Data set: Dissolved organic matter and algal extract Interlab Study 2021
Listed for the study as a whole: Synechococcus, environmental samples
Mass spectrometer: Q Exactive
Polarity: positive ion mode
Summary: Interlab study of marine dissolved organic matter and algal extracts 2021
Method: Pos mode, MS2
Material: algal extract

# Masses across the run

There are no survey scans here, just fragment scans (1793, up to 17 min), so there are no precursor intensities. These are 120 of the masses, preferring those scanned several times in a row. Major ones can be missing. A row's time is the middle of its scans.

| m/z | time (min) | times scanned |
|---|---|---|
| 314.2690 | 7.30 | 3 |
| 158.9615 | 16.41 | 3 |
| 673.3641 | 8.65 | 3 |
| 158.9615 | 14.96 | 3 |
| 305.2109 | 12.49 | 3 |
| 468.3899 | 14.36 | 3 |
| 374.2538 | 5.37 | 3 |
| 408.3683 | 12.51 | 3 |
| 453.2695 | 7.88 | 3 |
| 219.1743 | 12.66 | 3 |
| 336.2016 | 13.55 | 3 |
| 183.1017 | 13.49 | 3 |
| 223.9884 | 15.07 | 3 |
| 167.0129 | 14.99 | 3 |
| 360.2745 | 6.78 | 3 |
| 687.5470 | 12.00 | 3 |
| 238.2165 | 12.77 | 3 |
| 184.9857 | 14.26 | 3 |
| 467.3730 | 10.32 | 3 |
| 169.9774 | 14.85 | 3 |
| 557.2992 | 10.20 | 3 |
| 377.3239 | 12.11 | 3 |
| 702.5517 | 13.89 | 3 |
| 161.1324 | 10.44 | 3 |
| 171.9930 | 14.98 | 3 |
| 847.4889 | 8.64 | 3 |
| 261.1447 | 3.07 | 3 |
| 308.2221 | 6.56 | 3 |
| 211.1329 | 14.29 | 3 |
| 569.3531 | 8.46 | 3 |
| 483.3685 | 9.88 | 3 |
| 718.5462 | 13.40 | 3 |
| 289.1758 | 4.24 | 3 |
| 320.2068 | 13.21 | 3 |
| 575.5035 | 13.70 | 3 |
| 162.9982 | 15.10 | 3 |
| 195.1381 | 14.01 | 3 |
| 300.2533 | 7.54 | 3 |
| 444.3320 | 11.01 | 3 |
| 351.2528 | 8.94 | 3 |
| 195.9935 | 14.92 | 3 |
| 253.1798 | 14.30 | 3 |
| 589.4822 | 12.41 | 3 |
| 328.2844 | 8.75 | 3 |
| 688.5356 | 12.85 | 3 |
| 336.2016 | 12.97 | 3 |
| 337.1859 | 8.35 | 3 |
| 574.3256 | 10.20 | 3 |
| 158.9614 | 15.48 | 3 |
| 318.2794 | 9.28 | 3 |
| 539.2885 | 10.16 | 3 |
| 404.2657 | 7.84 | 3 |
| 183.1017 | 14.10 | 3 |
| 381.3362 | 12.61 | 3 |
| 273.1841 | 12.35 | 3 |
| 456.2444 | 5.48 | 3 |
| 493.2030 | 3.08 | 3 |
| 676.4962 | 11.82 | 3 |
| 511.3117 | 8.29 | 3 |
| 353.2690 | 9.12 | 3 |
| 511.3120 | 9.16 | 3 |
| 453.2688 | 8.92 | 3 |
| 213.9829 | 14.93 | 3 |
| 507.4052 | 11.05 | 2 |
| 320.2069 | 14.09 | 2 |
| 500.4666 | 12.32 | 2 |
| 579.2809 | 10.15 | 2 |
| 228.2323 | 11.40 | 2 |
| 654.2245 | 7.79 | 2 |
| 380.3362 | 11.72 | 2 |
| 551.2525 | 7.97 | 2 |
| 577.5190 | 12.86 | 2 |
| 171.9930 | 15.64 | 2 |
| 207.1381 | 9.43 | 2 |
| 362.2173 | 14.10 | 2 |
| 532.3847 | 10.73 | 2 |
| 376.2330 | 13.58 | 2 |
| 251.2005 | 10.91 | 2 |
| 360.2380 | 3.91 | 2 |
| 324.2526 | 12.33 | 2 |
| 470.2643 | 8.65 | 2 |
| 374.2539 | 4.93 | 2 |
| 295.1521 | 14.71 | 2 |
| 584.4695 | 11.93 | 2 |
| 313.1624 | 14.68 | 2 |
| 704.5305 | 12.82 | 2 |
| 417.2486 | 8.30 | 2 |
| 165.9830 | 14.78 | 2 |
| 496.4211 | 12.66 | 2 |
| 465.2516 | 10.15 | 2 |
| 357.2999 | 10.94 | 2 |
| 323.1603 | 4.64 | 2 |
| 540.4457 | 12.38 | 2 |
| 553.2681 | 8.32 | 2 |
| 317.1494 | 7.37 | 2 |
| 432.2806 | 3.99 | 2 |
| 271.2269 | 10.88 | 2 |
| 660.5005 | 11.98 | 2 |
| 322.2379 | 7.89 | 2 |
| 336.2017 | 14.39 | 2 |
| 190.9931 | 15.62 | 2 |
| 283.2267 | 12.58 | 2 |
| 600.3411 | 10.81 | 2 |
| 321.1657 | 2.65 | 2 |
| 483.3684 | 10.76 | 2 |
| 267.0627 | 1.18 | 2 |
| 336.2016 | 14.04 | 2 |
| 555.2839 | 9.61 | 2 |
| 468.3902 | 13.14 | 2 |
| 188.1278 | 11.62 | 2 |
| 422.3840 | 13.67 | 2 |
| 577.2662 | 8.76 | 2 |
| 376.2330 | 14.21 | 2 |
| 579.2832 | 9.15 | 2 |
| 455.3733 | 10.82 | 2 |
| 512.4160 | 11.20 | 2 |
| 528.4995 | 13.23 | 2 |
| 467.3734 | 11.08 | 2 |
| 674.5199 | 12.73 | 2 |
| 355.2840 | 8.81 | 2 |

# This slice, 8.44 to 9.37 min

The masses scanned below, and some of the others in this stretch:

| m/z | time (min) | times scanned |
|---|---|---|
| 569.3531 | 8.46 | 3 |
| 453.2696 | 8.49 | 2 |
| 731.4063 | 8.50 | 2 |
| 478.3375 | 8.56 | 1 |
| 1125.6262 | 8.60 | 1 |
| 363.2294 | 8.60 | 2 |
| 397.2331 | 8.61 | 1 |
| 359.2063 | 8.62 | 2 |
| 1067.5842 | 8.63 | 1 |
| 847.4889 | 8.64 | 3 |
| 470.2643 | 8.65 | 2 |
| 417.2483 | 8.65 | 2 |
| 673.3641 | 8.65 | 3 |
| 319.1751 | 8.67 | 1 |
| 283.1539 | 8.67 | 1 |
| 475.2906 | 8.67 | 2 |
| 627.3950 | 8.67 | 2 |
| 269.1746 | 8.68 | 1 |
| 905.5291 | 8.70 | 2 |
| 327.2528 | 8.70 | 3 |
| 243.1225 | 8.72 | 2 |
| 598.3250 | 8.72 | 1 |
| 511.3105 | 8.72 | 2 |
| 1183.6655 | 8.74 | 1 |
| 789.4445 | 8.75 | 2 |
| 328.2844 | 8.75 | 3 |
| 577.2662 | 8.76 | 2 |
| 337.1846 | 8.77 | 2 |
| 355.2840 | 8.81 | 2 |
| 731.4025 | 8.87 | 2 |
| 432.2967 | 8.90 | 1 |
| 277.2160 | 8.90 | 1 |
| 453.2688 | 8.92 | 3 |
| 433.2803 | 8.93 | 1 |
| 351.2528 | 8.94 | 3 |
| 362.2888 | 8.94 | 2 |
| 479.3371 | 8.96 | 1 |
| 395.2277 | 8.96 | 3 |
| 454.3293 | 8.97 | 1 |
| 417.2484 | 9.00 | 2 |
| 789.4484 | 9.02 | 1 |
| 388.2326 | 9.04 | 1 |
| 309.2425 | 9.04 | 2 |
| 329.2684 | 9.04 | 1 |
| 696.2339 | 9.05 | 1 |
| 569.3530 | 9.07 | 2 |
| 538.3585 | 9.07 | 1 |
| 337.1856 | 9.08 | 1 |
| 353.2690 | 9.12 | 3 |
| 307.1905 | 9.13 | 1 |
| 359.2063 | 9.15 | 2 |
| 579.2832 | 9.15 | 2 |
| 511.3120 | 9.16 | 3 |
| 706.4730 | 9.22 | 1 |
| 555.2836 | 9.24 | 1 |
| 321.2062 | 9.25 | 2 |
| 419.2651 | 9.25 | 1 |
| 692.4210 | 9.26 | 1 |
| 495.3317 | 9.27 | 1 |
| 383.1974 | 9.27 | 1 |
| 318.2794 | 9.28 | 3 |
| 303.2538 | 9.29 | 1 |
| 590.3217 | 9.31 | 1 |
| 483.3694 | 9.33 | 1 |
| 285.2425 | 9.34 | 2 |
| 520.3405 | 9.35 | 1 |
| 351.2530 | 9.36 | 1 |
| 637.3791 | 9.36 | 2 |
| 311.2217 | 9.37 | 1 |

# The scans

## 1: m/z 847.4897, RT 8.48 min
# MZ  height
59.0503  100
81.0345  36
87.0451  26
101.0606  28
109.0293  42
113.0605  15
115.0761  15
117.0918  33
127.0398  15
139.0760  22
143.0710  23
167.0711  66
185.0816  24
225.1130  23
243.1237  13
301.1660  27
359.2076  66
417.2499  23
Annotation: Small ions: 143.0710 C7H11O3+, 127.0398 C6H7O3+, 117.0918 C6H13O2+, 115.0761 C6H11O2+, 113.0605 C6H9O2+, 109.0293 C6H5O2+, 101.0606 C5H9O2+, 87.0451 C4H7O2+, 81.0345 C5H5O+.

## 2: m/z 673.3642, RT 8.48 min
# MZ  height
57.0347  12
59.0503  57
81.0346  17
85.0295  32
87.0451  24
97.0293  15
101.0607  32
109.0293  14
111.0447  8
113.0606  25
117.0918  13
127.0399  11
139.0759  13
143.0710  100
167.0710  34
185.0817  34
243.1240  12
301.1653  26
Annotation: Best ion formula, uncertain: C30H57O16+. (p = 0.59).
Peaks: 301.1653 C15H25O6+ | 243.1240 C12H19O5+ | 185.0817 C9H13O4+ | 167.0710 C9H11O3+ | 143.0710 C7H11O3+ | 139.0759 C8H11O2+ | 127.0399 C6H7O3+ | 117.0918 C6H13O2+ | 113.0606 C6H9O2+ | 111.0447 C6H7O2+ | 109.0293 C6H5O2+ | 101.0607 C5H9O2+ | 97.0293 C5H5O2+ | 87.0451 C4H7O2+ | 85.0295 C4H5O2+ | 81.0346 C5H5O+ | 59.0503 C3H7O+ | 57.0347 C3H5O+

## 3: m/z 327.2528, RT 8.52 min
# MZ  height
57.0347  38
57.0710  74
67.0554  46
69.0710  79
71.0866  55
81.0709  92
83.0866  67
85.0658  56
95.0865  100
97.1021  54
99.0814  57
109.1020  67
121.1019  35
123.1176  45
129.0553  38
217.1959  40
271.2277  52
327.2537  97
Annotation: Ion formula C19H35O4+; adduct and structure open. (p = 1.00).
Peaks: 327.2537 C19H35O4+ (precursor) | 271.2277 C16H31O3+ (C3H4O lost) | 217.1959 C16H25+ | 129.0553 C6H9O3+ (C13H26O lost) | 109.1020 C8H13+ | 99.0814 C6H11O+ | 97.1021 C7H13+ | 95.0865 C7H11+ | 85.0658 C5H9O+ | 83.0866 C6H11+ | 81.0709 C6H9+ | 71.0866 C5H11+ | 69.0710 C5H9+ | 67.0554 C5H7+ | 57.0710 C4H9+ | 57.0347 C3H5O+

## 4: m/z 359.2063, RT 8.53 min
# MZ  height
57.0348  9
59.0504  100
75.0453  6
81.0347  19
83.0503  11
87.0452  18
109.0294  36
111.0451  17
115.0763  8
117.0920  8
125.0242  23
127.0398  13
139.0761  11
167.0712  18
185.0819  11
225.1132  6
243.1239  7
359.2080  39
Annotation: Likely formula C18H30O7 ([M+H]+, ion C18H31O7+). (p = 0.80).
Peaks: 359.2080 C18H31O7+ (precursor) | 243.1239 C12H19O5+ (C6H12O2 lost) | 225.1132 C12H17O4+ (C6H14O3 lost) | 185.0819 C9H13O4+ (C9H18O3 lost) | 167.0712 C9H11O3+ (C9H20O4 lost) | 139.0761 C8H11O2+ | 127.0398 C6H7O3+ | 125.0242 C6H5O3+ | 117.0920 C6H13O2+ | 115.0763 C6H11O2+ | 111.0451 C6H7O2+ | 109.0294 C6H5O2+ | 87.0452 C4H7O2+ | 83.0503 C5H7O+ | 81.0347 C5H5O+ | 75.0453 C3H7O2+ | 59.0504 C3H7O+ | 57.0348 C3H5O+

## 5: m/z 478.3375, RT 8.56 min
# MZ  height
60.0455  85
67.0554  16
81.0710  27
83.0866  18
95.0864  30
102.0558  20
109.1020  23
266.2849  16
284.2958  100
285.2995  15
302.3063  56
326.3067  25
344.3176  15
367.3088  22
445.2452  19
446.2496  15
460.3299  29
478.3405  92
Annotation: Likely formula C24H47NO8 ([M+H]+, ion C24H48NO8+). (p = 0.91).
Peaks: 478.3405 C24H48NO8+ (precursor) | 460.3299 C24H46NO7+ (H2O lost) | 344.3176 C20H42NO3+ (C4H6O5 lost) | 326.3067 C20H40NO2+ (C4H8O6 lost) | 302.3063 C18H40NO2+ (C6H8O6 lost) | 284.2958 C18H38NO+ (C6H10O7 lost) | 266.2849 C18H36N+ | 109.1020 C8H13+ | 102.0558 C4H8NO2+ | 95.0864 C7H11+ | 83.0866 C6H11+ | 81.0710 C6H9+ | 67.0554 C5H7+ | 60.0455 C2H6NO+

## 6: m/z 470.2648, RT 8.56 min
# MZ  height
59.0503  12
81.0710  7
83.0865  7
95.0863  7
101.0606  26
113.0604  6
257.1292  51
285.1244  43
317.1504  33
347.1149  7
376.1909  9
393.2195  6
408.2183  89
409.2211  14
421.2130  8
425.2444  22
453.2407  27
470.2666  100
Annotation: Losses from the precursor: NH3 to 453.2407. Small ions: 113.0604 C6H9O2+, 101.0606 C5H9O2+, 95.0863 C7H11+, 83.0865 C6H11+, 81.0710 C6H9+.

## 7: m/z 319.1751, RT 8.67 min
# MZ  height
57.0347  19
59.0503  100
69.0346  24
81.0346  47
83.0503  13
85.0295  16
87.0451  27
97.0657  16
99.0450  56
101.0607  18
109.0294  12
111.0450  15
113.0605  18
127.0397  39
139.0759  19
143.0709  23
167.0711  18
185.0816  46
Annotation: Likely formula C15H26O7 ([M+H]+, ion C15H27O7+). (p = 0.98).
Peaks: 185.0816 C9H13O4+ (C6H14O3 lost) | 167.0711 C9H11O3+ | 143.0709 C7H11O3+ (C8H16O4 lost) | 139.0759 C8H11O2+ (C7H16O5 lost) | 127.0397 C6H7O3+ (C9H20O4 lost) | 113.0605 C6H9O2+ | 111.0450 C6H7O2+ | 109.0294 C6H5O2+ | 101.0607 C5H9O2+ | 99.0450 C5H7O2+ | 97.0657 C6H9O+ | 87.0451 C4H7O2+ | 85.0295 C4H5O2+ | 83.0503 C5H7O+ | 81.0346 C5H5O+ | 69.0346 C4H5O+ | 59.0503 C3H7O+ | 57.0347 C3H5O+

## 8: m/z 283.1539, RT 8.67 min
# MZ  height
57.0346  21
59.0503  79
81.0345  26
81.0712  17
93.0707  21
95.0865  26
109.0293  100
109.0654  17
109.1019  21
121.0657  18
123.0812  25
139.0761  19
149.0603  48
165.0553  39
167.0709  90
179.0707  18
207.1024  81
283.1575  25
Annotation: Ion formula C15H23O5+; adduct and structure open. (p = 1.00).
Peaks: 283.1575 C15H23O5+ (precursor) | 207.1024 C12H15O3+ (C3H8O2 lost) | 179.0707 C10H11O3+ (C5H12O2 lost) | 167.0709 C9H11O3+ (C6H12O2 lost) | 165.0553 C9H9O3+ (C6H14O2 lost) | 149.0603 C9H9O2+ (C6H14O3 lost) | 139.0761 C8H11O2+ (C7H12O3 lost) | 121.0657 C8H9O+ (C7H14O4 lost) | 109.1019 C8H13+ (C7H10O5 lost) | 109.0654 C7H9O+ (C8H14O4 lost) | 109.0293 C6H5O2+ (C9H18O3 lost) | 95.0865 C7H11+ (C8H12O5 lost) | 93.0707 C7H9+ (C8H14O5 lost) | 81.0712 C6H9+ | 81.0345 C5H5O+ | 59.0503 C3H7O+ | 57.0346 C3H5O+

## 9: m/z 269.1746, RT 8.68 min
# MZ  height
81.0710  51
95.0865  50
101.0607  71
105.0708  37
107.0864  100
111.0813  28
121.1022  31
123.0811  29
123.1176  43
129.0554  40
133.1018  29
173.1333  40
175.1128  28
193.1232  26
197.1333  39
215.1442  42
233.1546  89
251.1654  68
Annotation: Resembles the [M+H-H2O]+ spectrum of FA 18:2;O3 (m/z 311.2217); the precursor differs by -C3H6. That gives C15H25O4+. The link is tentative.
Peaks: 251.1654 C15H23O3+ (H2O lost) | 233.1546 C15H21O2+ (2 H2O lost) | 215.1442 C15H19O+ (3 H2O lost) | 197.1333 C15H17+ | 193.1232 C12H17O2+ (C3H8O2 lost) | 173.1333 C13H17+ | 111.0813 C7H11O+ (C8H14O3 lost) | 107.0864 C8H11+ (C7H14O4 lost) | 105.0708 C8H9+ (C7H16O4 lost) | 95.0865 C7H11+ (C8H14O4 lost) | 81.0710 C6H9+ (C9H16O4 lost)

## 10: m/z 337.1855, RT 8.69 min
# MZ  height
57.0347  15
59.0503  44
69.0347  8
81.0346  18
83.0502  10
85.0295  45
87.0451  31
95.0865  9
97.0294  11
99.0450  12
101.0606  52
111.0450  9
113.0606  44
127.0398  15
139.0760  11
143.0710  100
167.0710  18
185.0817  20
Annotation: Likely formula C15H28O8 ([M+H]+, ion C15H29O8+). (p = 0.88).
Peaks: 185.0817 C9H13O4+ | 167.0710 C9H11O3+ | 143.0710 C7H11O3+ (C8H18O5 lost) | 139.0760 C8H11O2+ | 127.0398 C6H7O3+ | 113.0606 C6H9O2+ | 111.0450 C6H7O2+ | 101.0606 C5H9O2+ | 99.0450 C5H7O2+ | 97.0294 C5H5O2+ | 95.0865 C7H11+ | 87.0451 C4H7O2+ | 85.0295 C4H5O2+ | 83.0502 C5H7O+ | 81.0346 C5H5O+ | 69.0347 C4H5O+ | 59.0503 C3H7O+ | 57.0347 C3H5O+

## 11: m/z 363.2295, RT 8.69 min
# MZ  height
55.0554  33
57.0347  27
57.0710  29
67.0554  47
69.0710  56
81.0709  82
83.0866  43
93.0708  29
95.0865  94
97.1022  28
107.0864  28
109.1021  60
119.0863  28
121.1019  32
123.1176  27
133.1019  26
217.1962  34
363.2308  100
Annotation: Candidate ion formulas, none certain: C18H36O5P+, score 0.39. Small ions: 119.0863 C9H11+, 109.1021 C8H13+, 107.0864 C8H11+, 97.1022 C7H13+, 95.0865 C7H11+, 93.0708 C7H9+, 83.0866 C6H11+, 81.0709 C6H9+, 69.0710 C5H9+.

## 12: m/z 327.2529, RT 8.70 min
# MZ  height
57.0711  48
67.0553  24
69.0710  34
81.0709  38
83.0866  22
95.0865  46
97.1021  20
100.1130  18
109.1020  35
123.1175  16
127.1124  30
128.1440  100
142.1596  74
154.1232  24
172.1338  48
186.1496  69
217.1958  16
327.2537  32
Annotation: Ion formula C19H35O4+; adduct and structure open. (p = 0.98).
Peaks: 327.2537 C19H35O4+ (precursor) | 217.1958 C16H25+ | 127.1124 C8H15O+ | 109.1020 C8H13+ | 97.1021 C7H13+ | 95.0865 C7H11+ | 83.0866 C6H11+ | 81.0709 C6H9+ | 69.0710 C5H9+ | 67.0553 C5H7+ | 57.0711 C4H9+

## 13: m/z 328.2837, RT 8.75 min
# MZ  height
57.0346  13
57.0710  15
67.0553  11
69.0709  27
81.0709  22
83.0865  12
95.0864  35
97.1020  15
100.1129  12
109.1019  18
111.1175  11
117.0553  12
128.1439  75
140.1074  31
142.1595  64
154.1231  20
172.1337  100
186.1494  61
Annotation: Ion formula C19H38NO3+; adduct and structure open. (p = 0.98).
Peaks: 186.1494 C10H20NO2+ (C9H18O lost) | 172.1337 C9H18NO2+ (C10H20O lost) | 154.1231 C9H16NO+ (C10H22O2 lost) | 117.0553 C5H9O3+ | 111.1175 C8H15+ | 109.1019 C8H13+ | 97.1020 C7H13+ | 95.0864 C7H11+ | 83.0865 C6H11+ | 81.0709 C6H9+ | 69.0709 C5H9+ | 67.0553 C5H7+ | 57.0710 C4H9+ | 57.0346 C3H5O+

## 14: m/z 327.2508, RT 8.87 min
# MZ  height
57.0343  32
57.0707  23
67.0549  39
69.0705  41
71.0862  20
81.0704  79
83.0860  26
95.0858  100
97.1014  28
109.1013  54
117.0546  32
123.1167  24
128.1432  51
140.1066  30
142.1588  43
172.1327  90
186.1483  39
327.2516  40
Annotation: Ion formula C19H35O4+; adduct and structure open. (p = 1.00).
Peaks: 327.2516 C19H35O4+ (precursor) | 117.0546 C5H9O3+ | 109.1013 C8H13+ | 97.1014 C7H13+ | 95.0858 C7H11+ | 83.0860 C6H11+ | 81.0704 C6H9+ | 71.0862 C5H11+ | 69.0705 C5H9+ | 67.0549 C5H7+ | 57.0707 C4H9+ | 57.0343 C3H5O+

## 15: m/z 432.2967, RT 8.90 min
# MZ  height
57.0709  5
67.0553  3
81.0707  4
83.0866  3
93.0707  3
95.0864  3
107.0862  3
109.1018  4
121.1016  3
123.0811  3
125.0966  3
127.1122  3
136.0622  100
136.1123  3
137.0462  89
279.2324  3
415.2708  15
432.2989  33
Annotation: Likely formula C23H37N5O3 ([M+H]+, ion C23H38N5O3+). (p = 0.89).
Peaks: 432.2989 C23H38N5O3+ (precursor) | 137.0462 C5H5N4O+ | 136.0622 C5H6N5+ | 109.1018 C8H13+ | 57.0709 C4H9+
Structure candidates for C23H37N5O3 [M+H]+, most likely first: 10-(6-aminopurin-9-yl)-8-oxooctadecanoic acid, CCCCCCCCC(CC(=O)CCCCCCC(=O)O)n1cnc2c(N)ncnc21: 0.06 | O=C(O)CCCCCCCCCCCCCCCCC(=O)Nc1ncnc2nc[nH]c12 (in silico): 0.06 | 9-(6-aminopurin-9-yl)-8-oxooctadecanoic acid, CCCCCCCCCC(C(=O)CCCCCCC(=O)O)n1cnc2c(N)ncnc21: 0.03 | other: 0.85

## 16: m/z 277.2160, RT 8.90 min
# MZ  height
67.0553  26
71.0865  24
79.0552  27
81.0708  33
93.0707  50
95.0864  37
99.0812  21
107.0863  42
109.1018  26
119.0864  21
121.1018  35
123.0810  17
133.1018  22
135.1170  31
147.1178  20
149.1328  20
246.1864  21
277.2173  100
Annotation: Ion formula C18H29O2+; adduct and structure open. (p = 1.00).
Peaks: 277.2173 C18H29O2+ (precursor) | 149.1328 C11H17+ (C7H12O2 lost) | 147.1178 C11H15+ (C7H14O2 lost) | 119.0864 C9H11+ (C9H18O2 lost) | 109.1018 C8H13+ (C10H16O2 lost) | 107.0863 C8H11+ (C10H18O2 lost) | 99.0812 C6H11O+ (C12H18O lost) | 95.0864 C7H11+ (C11H18O2 lost) | 93.0707 C7H9+ (C11H20O2 lost) | 81.0708 C6H9+ (C12H20O2 lost) | 79.0552 C6H7+ (C12H22O2 lost) | 71.0865 C5H11+ | 67.0553 C5H7+

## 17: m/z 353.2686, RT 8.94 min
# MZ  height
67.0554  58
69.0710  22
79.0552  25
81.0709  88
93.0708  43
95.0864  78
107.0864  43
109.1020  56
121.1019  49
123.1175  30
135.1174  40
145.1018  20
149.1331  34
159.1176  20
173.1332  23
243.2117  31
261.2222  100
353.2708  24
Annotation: Ion formula C21H37O4+; adduct and structure open. (p = 1.00). Class: Fatty Acyls.
Peaks: 353.2708 C21H37O4+ (precursor) | 261.2222 C18H29O+ (C3H8O3 lost) | 243.2117 C18H27+ | 173.1332 C13H17+ | 159.1176 C12H15+ | 149.1331 C11H17+ | 145.1018 C11H13+ | 109.1020 C8H13+ | 107.0864 C8H11+ | 95.0864 C7H11+ | 93.0708 C7H9+ | 81.0709 C6H9+ | 79.0552 C6H7+ | 69.0710 C5H9+ | 67.0554 C5H7+

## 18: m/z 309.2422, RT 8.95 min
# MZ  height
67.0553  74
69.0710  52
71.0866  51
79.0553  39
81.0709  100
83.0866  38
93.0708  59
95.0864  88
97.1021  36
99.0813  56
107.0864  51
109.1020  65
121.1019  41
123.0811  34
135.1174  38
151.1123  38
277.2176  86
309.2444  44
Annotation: Ion formula C19H33O3+; adduct and structure open. (p = 1.00).
Peaks: 309.2444 C19H33O3+ (precursor) | 277.2176 C18H29O2+ (CH4O lost) | 151.1123 C10H15O+ (C9H18O2 lost) | 109.1020 C8H13+ | 107.0864 C8H11+ | 99.0813 C6H11O+ | 97.1021 C7H13+ | 95.0864 C7H11+ | 93.0708 C7H9+ | 83.0866 C6H11+ | 81.0709 C6H9+ | 79.0553 C6H7+ | 71.0866 C5H11+ | 69.0710 C5H9+ | 67.0553 C5H7+

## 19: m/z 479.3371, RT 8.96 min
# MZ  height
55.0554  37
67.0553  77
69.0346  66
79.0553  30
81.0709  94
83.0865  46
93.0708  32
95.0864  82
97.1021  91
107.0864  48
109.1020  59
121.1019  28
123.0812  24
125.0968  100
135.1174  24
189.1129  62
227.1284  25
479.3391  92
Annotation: Ion formula C28H47O6+; adduct and structure open. (p = 0.96).
Peaks: 479.3391 C28H47O6+ (precursor) | 227.1284 C12H19O4+ | 189.1129 C9H17O4+ | 109.1020 C8H13+ | 107.0864 C8H11+ | 97.1021 C7H13+ | 95.0864 C7H11+ | 93.0708 C7H9+ | 83.0865 C6H11+ | 81.0709 C6H9+ | 79.0553 C6H7+ | 69.0346 C4H5O+ | 67.0553 C5H7+ | 55.0554 C4H7+

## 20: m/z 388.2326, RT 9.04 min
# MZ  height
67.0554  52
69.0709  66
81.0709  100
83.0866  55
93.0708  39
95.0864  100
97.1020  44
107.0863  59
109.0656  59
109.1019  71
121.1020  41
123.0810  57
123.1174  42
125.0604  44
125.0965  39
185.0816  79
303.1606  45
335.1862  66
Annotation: Likely formula C19H30O7 ([M+NH4]+, ion C19H34NO7+). (p = 0.95).
Peaks: 335.1862 C19H27O5+ (2 H2O + NH3 lost) | 303.1606 C18H23O4+ | 185.0816 C9H13O4+ | 125.0604 C7H9O2+ | 109.1019 C8H13+ | 109.0656 C7H9O+ | 107.0863 C8H11+ | 97.1020 C7H13+ | 95.0864 C7H11+ | 93.0708 C7H9+ | 83.0866 C6H11+ | 81.0709 C6H9+ | 69.0709 C5H9+ | 67.0554 C5H7+

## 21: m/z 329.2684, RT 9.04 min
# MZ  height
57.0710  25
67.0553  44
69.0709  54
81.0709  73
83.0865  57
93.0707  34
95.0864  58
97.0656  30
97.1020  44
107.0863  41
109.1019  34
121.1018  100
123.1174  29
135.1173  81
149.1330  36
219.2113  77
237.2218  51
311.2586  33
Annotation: Ion formula C19H37O4+; adduct and structure open. (p = 1.00). Class: Glycerolipids.
Peaks: 219.2113 C16H27+ | 149.1330 C11H17+ | 109.1019 C8H13+ | 107.0863 C8H11+ | 97.1020 C7H13+ | 97.0656 C6H9O+ | 95.0864 C7H11+ | 93.0707 C7H9+ | 83.0865 C6H11+ | 81.0709 C6H9+ | 69.0709 C5H9+ | 67.0553 C5H7+ | 57.0710 C4H9+

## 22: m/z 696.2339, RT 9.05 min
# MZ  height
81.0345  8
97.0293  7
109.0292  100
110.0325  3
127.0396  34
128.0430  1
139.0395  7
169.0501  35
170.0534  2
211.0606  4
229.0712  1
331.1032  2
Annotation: Likely formula C28H38O19 ([M+NH4]+, ion C28H42NO19+). (p = 0.87).
Peaks: 211.0606 C10H11O5+ | 169.0501 C8H9O4+ | 139.0395 C7H7O3+ | 127.0396 C6H7O3+ | 109.0292 C6H5O2+ | 97.0293 C5H5O2+ | 81.0345 C5H5O+

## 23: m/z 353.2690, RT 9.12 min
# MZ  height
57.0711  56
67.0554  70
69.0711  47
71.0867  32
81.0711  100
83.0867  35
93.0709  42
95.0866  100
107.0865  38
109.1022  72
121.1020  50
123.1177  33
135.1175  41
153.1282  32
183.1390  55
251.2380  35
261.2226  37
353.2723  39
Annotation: Small ions: 153.1282 C10H17O+, 109.1022 C8H13+, 107.0865 C8H11+, 95.0866 C7H11+, 93.0709 C7H9+, 83.0867 C6H11+, 81.0711 C6H9+.

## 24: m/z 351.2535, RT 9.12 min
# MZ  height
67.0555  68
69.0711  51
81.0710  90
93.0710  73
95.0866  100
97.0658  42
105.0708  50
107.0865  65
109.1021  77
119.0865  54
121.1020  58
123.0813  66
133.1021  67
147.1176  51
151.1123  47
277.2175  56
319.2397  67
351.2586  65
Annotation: Small ions: 147.1176 C11H15+, 119.0865 C9H11+, 109.1021 C8H13+, 107.0865 C8H11+, 105.0708 C8H9+, 97.0658 C6H9O+, 95.0866 C7H11+, 93.0710 C7H9+, 81.0710 C6H9+.

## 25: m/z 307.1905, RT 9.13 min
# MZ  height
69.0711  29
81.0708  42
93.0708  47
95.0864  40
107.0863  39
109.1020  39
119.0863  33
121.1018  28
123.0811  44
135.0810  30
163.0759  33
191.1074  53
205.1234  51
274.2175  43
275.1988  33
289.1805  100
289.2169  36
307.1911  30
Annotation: Ion formula C18H27O4+; adduct and structure open. (p = 0.99).
Peaks: 307.1911 C18H27O4+ (precursor) | 289.1805 C18H25O3+ (H2O lost) | 205.1234 C13H17O2+ (C5H10O2 lost) | 191.1074 C12H15O2+ (C6H12O2 lost) | 163.0759 C10H11O2+ (C8H16O2 lost) | 135.0810 C9H11O+ (C9H16O3 lost) | 119.0863 C9H11+ (C9H16O4 lost) | 109.1020 C8H13+ (C10H14O4 lost) | 107.0863 C8H11+ | 95.0864 C7H11+ | 93.0708 C7H9+ | 81.0708 C6H9+ | 69.0711 C5H9+

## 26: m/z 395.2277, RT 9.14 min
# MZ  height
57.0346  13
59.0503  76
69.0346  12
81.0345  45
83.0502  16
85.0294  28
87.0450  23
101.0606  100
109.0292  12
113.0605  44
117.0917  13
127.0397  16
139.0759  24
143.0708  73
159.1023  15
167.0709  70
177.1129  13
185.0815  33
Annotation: Best ion formula, uncertain: C18H35O9+. (p = 0.59).
Peaks: 185.0815 C9H13O4+ | 177.1129 C8H17O4+ | 167.0709 C9H11O3+ | 159.1023 C8H15O3+ | 143.0708 C7H11O3+ | 139.0759 C8H11O2+ | 127.0397 C6H7O3+ | 117.0917 C6H13O2+ | 113.0605 C6H9O2+ | 109.0292 C6H5O2+ | 101.0606 C5H9O2+ | 87.0450 C4H7O2+ | 85.0294 C4H5O2+ | 83.0502 C5H7O+ | 81.0345 C5H5O+ | 69.0346 C4H5O+ | 59.0503 C3H7O+ | 57.0346 C3H5O+

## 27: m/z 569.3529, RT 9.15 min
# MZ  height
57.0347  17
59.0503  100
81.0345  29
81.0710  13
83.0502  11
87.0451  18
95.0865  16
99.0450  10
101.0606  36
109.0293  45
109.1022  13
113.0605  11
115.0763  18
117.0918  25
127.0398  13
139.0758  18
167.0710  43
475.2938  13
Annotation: Likely formula C27H52O12 ([M+H]+, ion C27H53O12+). (p = 0.72).
Peaks: 475.2938 C24H43O9+ | 167.0710 C9H11O3+ | 139.0758 C8H11O2+ | 127.0398 C6H7O3+ | 117.0918 C6H13O2+ | 115.0763 C6H11O2+ | 113.0605 C6H9O2+ | 109.1022 C8H13+ | 109.0293 C6H5O2+ | 101.0606 C5H9O2+ | 99.0450 C5H7O2+ | 95.0865 C7H11+ | 87.0451 C4H7O2+ | 83.0502 C5H7O+ | 81.0710 C6H9+ | 81.0345 C5H5O+ | 59.0503 C3H7O+ | 57.0347 C3H5O+

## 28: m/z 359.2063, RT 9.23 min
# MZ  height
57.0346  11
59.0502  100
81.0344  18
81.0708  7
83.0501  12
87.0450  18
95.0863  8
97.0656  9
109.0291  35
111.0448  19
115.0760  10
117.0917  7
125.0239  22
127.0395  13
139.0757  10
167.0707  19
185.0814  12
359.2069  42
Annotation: Likely formula C18H30O7 ([M+H]+, ion C18H31O7+). (p = 0.80).
Peaks: 359.2069 C18H31O7+ (precursor) | 185.0814 C9H13O4+ (C9H18O3 lost) | 167.0707 C9H11O3+ (C9H20O4 lost) | 139.0757 C8H11O2+ | 127.0395 C6H7O3+ | 125.0239 C6H5O3+ | 117.0917 C6H13O2+ | 115.0760 C6H11O2+ | 111.0448 C6H7O2+ | 109.0291 C6H5O2+ | 97.0656 C6H9O+ | 95.0863 C7H11+ | 87.0450 C4H7O2+ | 83.0501 C5H7O+ | 81.0708 C6H9+ | 81.0344 C5H5O+ | 59.0502 C3H7O+ | 57.0346 C3H5O+

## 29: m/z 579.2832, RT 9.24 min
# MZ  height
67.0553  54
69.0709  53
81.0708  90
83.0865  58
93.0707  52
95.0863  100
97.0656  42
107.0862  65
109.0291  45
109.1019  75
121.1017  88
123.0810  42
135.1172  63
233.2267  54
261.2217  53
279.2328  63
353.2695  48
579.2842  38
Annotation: Small ions: 109.1019 C8H13+, 109.0291 C6H5O2+, 107.0862 C8H11+, 97.0656 C6H9O+, 95.0863 C7H11+, 93.0707 C7H9+, 83.0865 C6H11+, 81.0708 C6H9+, 69.0709 C5H9+, 67.0553 C5H7+.

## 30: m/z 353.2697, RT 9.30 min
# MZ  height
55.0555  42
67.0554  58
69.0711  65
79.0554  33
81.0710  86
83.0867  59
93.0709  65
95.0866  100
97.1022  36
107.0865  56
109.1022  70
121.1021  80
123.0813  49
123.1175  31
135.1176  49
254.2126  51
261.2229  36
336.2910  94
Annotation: Small ions: 109.1022 C8H13+, 107.0865 C8H11+, 97.1022 C7H13+, 95.0866 C7H11+, 93.0709 C7H9+, 83.0867 C6H11+, 81.0710 C6H9+, 79.0554 C6H7+.

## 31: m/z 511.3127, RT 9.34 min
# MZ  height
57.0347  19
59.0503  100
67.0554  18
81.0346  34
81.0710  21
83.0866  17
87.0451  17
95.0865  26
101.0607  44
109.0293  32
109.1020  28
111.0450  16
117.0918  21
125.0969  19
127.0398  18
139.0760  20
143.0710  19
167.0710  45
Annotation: Best ion formula, uncertain: C24H47O11+. (p = 0.58).
Peaks: 167.0710 C9H11O3+ | 143.0710 C7H11O3+ | 139.0760 C8H11O2+ | 127.0398 C6H7O3+ | 117.0918 C6H13O2+ | 111.0450 C6H7O2+ | 109.1020 C8H13+ | 109.0293 C6H5O2+ | 101.0607 C5H9O2+ | 95.0865 C7H11+ | 87.0451 C4H7O2+ | 83.0866 C6H11+ | 81.0710 C6H9+ | 81.0346 C5H5O+ | 67.0554 C5H7+ | 59.0503 C3H7O+ | 57.0347 C3H5O+

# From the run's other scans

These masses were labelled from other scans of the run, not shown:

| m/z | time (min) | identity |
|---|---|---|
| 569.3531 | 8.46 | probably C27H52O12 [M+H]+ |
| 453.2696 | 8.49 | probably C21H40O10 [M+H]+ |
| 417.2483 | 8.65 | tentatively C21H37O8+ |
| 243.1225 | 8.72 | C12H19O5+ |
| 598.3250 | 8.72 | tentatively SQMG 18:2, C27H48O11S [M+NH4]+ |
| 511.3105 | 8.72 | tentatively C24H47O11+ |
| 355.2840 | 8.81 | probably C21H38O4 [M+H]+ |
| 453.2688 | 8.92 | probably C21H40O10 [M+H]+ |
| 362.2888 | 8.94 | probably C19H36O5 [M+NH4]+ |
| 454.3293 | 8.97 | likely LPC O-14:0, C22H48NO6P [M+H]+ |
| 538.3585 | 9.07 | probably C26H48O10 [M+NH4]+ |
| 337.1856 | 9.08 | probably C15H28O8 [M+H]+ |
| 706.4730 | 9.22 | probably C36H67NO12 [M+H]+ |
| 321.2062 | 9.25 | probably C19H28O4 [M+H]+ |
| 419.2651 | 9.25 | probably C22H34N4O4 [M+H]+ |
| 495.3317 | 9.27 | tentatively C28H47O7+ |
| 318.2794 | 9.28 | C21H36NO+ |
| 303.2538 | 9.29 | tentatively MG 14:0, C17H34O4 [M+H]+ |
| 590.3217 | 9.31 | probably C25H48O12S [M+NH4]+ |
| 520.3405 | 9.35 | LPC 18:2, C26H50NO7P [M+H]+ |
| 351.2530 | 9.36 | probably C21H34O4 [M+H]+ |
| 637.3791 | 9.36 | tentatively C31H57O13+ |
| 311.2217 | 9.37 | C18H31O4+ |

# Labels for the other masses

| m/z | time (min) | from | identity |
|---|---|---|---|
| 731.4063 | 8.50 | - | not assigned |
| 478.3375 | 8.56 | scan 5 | probably C24H47NO8 [M+H]+ |
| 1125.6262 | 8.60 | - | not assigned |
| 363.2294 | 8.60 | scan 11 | not assigned |
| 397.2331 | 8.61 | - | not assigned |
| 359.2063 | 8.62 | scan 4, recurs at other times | probably C18H30O7 [M+H]+ (perhaps background, or a peak's tail) |
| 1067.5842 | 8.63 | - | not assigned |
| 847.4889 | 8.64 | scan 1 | not assigned |
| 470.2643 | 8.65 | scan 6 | not assigned |
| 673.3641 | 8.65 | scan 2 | tentatively C30H57O16+ |
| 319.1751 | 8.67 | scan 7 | probably C15H26O7 [M+H]+ |
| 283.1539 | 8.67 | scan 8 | C15H23O5+ |
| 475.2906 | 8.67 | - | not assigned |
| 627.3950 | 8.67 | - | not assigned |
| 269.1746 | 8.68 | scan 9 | C15H25O4+ |
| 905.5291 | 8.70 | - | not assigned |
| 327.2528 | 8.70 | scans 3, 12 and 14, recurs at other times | C19H35O4+ (perhaps background, or a peak's tail) |
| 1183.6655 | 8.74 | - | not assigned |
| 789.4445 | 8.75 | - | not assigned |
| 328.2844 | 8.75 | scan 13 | C19H38NO3+ |
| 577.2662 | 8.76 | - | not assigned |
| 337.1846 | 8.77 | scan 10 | probably C15H28O8 [M+H]+ |
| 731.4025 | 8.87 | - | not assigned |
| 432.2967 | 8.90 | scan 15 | probably C23H37N5O3 [M+H]+ |
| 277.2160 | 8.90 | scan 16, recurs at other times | C18H29O2+ (perhaps background, or a peak's tail) |
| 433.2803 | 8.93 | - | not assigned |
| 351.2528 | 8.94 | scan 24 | not assigned |
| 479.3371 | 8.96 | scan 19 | C28H47O6+ |
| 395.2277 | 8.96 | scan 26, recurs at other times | tentatively C18H35O9+ (perhaps background, or a peak's tail) |
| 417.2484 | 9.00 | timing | probably [M+H-2H2O]+ of the molecule that gives 453.2688 (C21H40O10) |
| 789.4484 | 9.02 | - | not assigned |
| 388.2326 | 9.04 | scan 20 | probably C19H30O7 [M+NH4]+ |
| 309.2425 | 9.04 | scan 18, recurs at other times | C19H33O3+ (perhaps background, or a peak's tail) |
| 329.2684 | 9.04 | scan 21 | C19H37O4+ |
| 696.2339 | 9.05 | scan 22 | probably C28H38O19 [M+NH4]+ |
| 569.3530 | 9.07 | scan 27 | probably C27H52O12 [M+H]+ |
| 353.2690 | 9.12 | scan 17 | C21H37O4+ |
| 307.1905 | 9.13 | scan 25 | C18H27O4+ |
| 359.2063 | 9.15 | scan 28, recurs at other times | probably C18H30O7 [M+H]+ (perhaps background, or a peak's tail) |
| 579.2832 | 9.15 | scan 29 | not assigned |
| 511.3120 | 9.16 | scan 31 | tentatively C24H47O11+ |
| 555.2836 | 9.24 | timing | probably [M+H-H2O]+ of the molecule that gives 590.3217 (C25H48O12S) |
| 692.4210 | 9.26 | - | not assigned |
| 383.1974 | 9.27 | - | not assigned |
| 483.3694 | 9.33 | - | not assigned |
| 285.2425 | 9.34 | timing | probably [M+H-H2O]+ of the molecule that gives 303.2538 (tentatively MG 14:0) |

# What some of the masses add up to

- At 8.92 min, 2 masses probably come from one molecule, C21H40O10: 453.2688 [M+H]+ and 417.2484 [M+H-2H2O]+.
- At 9.29 min, 2 masses probably come from one molecule, tentatively MG 14:0 (C17H34O4): 303.2538 [M+H]+ and 285.2425 [M+H-H2O]+.
- At 9.31 min, 2 masses probably come from one molecule, C25H48O12S: 590.3217 [M+NH4]+ and 555.2836 [M+H-H2O]+.